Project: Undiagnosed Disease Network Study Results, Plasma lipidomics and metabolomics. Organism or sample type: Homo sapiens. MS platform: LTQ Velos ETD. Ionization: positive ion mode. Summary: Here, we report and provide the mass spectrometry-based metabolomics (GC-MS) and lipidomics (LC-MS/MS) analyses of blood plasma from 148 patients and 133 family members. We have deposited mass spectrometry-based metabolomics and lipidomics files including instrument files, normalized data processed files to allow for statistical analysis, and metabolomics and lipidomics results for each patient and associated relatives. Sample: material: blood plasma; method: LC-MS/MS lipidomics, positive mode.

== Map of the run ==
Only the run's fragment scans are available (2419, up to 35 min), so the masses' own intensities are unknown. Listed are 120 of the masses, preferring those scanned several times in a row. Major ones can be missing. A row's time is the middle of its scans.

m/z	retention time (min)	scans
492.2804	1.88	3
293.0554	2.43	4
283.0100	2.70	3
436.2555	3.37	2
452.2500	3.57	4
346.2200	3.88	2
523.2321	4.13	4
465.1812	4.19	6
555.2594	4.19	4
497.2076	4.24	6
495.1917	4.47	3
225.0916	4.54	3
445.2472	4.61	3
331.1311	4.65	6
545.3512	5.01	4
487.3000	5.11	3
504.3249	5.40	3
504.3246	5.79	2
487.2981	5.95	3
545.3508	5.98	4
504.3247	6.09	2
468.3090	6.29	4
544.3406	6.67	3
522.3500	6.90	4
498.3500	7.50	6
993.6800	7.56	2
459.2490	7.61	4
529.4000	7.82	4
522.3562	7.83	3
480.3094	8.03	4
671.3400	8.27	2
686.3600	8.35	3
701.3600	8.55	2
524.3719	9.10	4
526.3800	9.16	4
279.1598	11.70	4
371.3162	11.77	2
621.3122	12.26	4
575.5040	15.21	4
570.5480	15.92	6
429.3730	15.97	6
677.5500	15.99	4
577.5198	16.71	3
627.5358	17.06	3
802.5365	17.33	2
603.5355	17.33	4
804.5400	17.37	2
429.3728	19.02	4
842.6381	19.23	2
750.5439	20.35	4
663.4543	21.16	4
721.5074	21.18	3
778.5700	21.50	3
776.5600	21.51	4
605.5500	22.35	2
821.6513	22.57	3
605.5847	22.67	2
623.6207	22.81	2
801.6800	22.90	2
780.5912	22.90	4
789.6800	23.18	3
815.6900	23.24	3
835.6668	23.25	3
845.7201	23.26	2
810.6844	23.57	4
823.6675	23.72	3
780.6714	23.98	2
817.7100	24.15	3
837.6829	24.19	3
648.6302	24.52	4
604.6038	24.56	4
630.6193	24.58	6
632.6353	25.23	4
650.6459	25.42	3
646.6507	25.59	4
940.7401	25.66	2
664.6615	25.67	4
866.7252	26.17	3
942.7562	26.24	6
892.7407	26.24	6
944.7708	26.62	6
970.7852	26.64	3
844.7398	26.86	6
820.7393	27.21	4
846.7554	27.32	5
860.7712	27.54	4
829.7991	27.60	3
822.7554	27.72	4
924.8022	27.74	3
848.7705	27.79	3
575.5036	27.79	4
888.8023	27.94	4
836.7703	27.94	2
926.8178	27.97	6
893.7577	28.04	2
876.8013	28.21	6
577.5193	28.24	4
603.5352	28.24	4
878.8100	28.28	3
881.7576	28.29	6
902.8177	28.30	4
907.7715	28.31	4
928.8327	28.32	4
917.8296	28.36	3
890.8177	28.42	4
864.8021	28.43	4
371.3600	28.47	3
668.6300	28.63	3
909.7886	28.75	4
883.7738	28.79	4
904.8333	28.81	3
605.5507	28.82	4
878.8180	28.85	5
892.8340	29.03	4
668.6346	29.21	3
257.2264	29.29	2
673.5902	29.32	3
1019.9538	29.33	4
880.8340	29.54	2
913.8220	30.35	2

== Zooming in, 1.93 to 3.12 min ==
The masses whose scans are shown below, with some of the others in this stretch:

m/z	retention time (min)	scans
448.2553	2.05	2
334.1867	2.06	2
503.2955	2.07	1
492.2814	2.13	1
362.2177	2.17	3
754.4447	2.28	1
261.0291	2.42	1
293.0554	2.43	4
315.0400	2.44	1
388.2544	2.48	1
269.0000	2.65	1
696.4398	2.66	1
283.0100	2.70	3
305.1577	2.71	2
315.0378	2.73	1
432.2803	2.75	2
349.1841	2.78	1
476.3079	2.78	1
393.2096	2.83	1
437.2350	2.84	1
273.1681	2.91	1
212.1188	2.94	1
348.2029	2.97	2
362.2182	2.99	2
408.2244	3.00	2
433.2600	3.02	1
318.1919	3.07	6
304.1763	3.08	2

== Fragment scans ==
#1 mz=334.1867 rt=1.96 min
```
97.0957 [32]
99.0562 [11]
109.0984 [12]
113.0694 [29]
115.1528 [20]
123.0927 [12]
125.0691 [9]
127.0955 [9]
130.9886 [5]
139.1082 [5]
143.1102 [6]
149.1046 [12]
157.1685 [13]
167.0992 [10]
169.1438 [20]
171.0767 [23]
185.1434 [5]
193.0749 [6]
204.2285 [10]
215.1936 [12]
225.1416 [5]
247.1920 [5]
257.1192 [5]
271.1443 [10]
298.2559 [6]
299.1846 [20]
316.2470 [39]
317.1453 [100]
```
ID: Best ion formula, uncertain: C15H28NO7+. A better scan would help confirm this. Some main peaks are unassigned, so the spectrum may be mixed.

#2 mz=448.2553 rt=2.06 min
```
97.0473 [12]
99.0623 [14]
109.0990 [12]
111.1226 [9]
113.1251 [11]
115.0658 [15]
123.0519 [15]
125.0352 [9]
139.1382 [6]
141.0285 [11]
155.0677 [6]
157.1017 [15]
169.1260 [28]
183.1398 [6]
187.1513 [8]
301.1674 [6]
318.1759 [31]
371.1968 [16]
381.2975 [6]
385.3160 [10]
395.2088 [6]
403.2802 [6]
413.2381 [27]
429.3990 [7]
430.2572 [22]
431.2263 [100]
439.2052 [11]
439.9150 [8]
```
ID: Low-mass fragments fit 157.1017 C12H13+, 125.0352 C5H5N2O2+. No formula scored well. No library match.

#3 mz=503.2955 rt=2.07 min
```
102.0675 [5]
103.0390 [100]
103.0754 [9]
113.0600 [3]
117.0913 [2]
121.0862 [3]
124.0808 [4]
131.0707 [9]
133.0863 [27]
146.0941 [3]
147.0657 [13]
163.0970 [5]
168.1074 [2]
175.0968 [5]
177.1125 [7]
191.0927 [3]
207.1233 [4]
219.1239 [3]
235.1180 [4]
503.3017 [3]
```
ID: Low-mass fragments fit 147.0657 C6H11O4+, 133.0863 C6H13O3+, 131.0707 C6H11O3+, 103.0754 C5H11O2+, 103.0390 C4H7O3+. Candidate ion formulas, none certain: C24H43N2O9+ 0.10. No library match.

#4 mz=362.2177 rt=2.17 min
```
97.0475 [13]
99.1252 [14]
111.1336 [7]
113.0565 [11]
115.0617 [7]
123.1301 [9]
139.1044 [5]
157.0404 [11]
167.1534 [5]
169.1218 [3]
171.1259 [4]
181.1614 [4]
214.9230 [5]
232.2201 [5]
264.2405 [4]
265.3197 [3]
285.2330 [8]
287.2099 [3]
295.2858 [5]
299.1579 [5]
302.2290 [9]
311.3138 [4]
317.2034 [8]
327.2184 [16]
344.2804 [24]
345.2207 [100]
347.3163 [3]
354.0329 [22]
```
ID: Composition C17H32NO7+; not identified further. A better scan would help confirm this. Some main peaks are unassigned, so the spectrum may be mixed.

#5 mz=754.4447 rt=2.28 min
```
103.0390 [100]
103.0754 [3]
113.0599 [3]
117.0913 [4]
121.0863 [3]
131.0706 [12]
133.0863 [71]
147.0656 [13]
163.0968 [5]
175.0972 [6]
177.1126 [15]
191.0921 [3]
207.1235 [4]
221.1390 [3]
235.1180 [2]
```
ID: Ion C32H68NO18+, likely [M+NH4]+ of C32H64O18; structure open.

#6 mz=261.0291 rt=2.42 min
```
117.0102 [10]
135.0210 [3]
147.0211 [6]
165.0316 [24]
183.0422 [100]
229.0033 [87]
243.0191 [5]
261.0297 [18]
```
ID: Likely calcium adduct ion: CaC8H13O7+.

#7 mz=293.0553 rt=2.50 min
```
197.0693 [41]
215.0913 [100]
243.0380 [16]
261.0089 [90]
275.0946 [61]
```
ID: Reads as inorganic or metal-containing ion. A better scan would help confirm this.

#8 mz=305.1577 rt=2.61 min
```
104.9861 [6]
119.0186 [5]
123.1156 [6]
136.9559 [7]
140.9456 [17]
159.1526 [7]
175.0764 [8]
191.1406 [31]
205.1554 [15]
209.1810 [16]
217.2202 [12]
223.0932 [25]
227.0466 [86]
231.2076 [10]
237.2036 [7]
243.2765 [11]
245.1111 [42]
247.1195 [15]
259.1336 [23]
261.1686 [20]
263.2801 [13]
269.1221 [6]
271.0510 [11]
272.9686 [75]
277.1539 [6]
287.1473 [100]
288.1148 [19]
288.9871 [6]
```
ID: Precursor loses H2O to 287.1473, CO2 to 261.1686. Composition C12H26NaO7+; not identified further. Another ion of the same compound would help confirm this.

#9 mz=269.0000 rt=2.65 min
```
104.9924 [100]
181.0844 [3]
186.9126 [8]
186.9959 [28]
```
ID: Likely salt cluster ion: C6H9O6Na4+. A better scan would help confirm this.

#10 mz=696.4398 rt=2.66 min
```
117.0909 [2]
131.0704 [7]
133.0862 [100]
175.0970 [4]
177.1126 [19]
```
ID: Assigned ions: 177.1126 C8H17O4+, 133.0862 C6H13O3+. [M+NH4]+ of C30H62O16; best candidate, uncertain: HO-PEG15-OH, OCCOCCOCCOCCOCCOCCOCCOCCOCCOCCOCCOCCOCCOCCOCCO.
Chance of each structure for C30H62O16 [M+NH4]+: HO-PEG15-OH, OCCOCCOCCOCCOCCOCCOCCOCCOCCOCCOCCOCCOCCOCCOCCO, p=0.61; not listed, p=0.39

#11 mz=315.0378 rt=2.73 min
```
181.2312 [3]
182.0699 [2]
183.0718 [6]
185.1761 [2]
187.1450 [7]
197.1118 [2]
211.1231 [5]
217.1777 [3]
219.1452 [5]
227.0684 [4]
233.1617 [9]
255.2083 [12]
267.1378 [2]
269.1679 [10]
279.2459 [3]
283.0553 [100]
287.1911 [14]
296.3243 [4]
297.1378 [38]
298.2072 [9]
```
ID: Reads as inorganic or metal-containing ion. A better scan would help confirm this.

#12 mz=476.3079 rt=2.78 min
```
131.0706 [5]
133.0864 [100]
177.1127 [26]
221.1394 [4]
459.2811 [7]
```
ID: Peaks explained: 459.2811 C20H43O11+, 177.1127 C8H17O4+, 133.0864 C6H13O3+, 131.0706 C6H11O3+. Likely decaethylene glycol, OCCOCCOCCOCCOCCOCCOCCOCCOCCOCCO (C20H42O11, [M+NH4]+). Class: Organooxygen compounds.
Chance of each structure for C20H42O11 [M+NH4]+: decaethylene glycol, OCCOCCOCCOCCOCCOCCOCCOCCOCCOCCO, p=0.86; not listed, p=0.14

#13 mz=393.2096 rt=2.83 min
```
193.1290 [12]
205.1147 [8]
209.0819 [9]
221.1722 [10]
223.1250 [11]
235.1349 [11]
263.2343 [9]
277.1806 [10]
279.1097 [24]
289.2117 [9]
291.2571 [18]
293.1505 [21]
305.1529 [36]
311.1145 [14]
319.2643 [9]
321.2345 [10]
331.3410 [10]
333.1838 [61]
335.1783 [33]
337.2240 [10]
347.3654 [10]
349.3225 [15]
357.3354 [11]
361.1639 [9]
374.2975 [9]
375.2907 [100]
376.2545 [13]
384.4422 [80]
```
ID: Best ion formula, uncertain: C16H34NaO9+. Another ion of the same compound would help confirm this. Some main peaks are unassigned, so the spectrum may be mixed.

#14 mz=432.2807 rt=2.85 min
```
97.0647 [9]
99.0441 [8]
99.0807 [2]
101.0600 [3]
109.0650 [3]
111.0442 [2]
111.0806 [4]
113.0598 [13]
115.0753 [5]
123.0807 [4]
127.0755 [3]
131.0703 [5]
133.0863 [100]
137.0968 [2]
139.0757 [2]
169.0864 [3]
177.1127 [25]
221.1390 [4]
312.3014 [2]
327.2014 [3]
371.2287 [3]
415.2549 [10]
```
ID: Precursor loses NH3 to 415.2549. Fragment formulas: 177.1127 C8H17O4+, 133.0863 C6H13O3+. Likely Nonaethylene glycol, OCCOCCOCCOCCOCCOCCOCCOCCOCCO (C18H38O10, [M+NH4]+).
Chance of each structure for C18H38O10 [M+NH4]+: Nonaethylene glycol, OCCOCCOCCOCCOCCOCCOCCOCCOCCO, p=0.88; not listed, p=0.12

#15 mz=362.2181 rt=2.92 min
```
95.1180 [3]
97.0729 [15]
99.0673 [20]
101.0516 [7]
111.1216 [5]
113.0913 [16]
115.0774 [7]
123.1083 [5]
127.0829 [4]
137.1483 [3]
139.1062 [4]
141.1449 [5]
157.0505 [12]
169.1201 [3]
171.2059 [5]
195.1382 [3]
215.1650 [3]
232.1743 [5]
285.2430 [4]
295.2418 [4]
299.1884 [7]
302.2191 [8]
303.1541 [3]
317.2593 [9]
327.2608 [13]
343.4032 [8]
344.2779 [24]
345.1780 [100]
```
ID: Composition C17H32NO7+; not identified further. A better scan would help confirm this.

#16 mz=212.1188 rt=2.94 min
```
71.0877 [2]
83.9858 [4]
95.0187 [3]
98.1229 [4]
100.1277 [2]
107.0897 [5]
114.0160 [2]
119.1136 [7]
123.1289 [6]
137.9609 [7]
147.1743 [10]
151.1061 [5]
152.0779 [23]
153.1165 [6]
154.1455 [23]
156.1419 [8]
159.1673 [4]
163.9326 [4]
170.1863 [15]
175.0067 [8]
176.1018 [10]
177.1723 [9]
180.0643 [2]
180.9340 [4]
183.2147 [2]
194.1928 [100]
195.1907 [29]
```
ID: Best ion formula, uncertain: C13H14N3+. A better scan would help confirm this. Some main peaks are unassigned, so the spectrum may be mixed.

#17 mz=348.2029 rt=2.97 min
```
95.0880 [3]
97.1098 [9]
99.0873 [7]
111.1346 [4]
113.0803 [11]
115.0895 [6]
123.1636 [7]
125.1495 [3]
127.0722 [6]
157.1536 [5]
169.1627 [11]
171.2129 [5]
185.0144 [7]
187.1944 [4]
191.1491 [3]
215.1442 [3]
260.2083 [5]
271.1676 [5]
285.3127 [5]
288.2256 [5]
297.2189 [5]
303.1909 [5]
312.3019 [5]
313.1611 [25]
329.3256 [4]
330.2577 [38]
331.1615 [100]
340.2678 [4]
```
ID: Best ion formula, uncertain: C16H30NO7+. A better scan would help confirm this.

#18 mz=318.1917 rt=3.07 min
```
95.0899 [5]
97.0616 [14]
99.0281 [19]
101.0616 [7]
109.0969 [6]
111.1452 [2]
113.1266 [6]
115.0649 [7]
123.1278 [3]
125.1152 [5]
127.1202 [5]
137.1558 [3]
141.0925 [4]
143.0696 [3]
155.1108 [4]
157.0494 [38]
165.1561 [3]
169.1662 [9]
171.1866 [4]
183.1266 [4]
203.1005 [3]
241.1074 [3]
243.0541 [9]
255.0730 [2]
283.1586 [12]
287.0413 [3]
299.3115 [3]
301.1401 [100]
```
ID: Composition C15H28NO6+; not identified further. A better scan would help confirm this. Some main peaks are unassigned, so the spectrum may be mixed.

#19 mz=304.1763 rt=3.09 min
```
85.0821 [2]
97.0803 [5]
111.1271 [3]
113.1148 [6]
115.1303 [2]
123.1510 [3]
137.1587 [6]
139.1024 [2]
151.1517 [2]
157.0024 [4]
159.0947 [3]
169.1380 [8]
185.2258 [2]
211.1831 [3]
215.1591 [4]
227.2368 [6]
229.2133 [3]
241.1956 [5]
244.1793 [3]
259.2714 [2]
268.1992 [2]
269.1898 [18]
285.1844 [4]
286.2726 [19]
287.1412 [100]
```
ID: Best ion formula, uncertain: C14H26NO6+. A better scan would help confirm this. Some main peaks are unassigned, so the spectrum may be mixed.

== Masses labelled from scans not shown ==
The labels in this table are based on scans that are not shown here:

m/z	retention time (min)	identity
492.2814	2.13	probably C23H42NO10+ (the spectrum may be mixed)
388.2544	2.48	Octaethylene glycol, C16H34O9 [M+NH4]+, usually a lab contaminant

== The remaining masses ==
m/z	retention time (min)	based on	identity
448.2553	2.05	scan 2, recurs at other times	no label (perhaps background, or a peak's tail)
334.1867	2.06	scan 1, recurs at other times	tentatively C15H28NO7+ (the spectrum may be mixed) (perhaps background, or a peak's tail)
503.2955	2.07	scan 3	no label
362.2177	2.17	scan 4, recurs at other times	probably C17H32NO7+ (the spectrum may be mixed) (perhaps background, or a peak's tail)
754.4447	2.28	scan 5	probably C32H64O18 [M+NH4]+
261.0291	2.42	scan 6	probably a calcium adduct ion
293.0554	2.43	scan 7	probably an inorganic or metal-containing ion
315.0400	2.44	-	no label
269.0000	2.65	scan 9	probably a salt cluster ion
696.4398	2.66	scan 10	tentatively HO-PEG15-OH, C30H62O16 [M+NH4]+, usually a lab contaminant
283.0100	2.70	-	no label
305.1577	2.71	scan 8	probably C12H26NaO7+
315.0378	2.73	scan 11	probably an inorganic or metal-containing ion
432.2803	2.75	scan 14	likely Nonaethylene glycol, C18H38O10 [M+NH4]+, usually a lab contaminant
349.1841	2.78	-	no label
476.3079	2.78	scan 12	likely decaethylene glycol, C20H42O11 [M+NH4]+, usually a lab contaminant
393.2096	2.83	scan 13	tentatively C16H34NaO9+ (the spectrum may be mixed)
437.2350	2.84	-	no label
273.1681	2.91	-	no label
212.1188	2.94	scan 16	tentatively C13H14N3+ (the spectrum may be mixed)
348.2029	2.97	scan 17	tentatively C16H30NO7+
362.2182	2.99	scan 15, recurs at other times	probably C17H32NO7+ (perhaps background, or a peak's tail)
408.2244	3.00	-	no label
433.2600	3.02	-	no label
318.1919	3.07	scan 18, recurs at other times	probably C15H28NO6+ (the spectrum may be mixed) (perhaps background, or a peak's tail)
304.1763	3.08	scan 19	tentatively C14H26NO6+ (the spectrum may be mixed)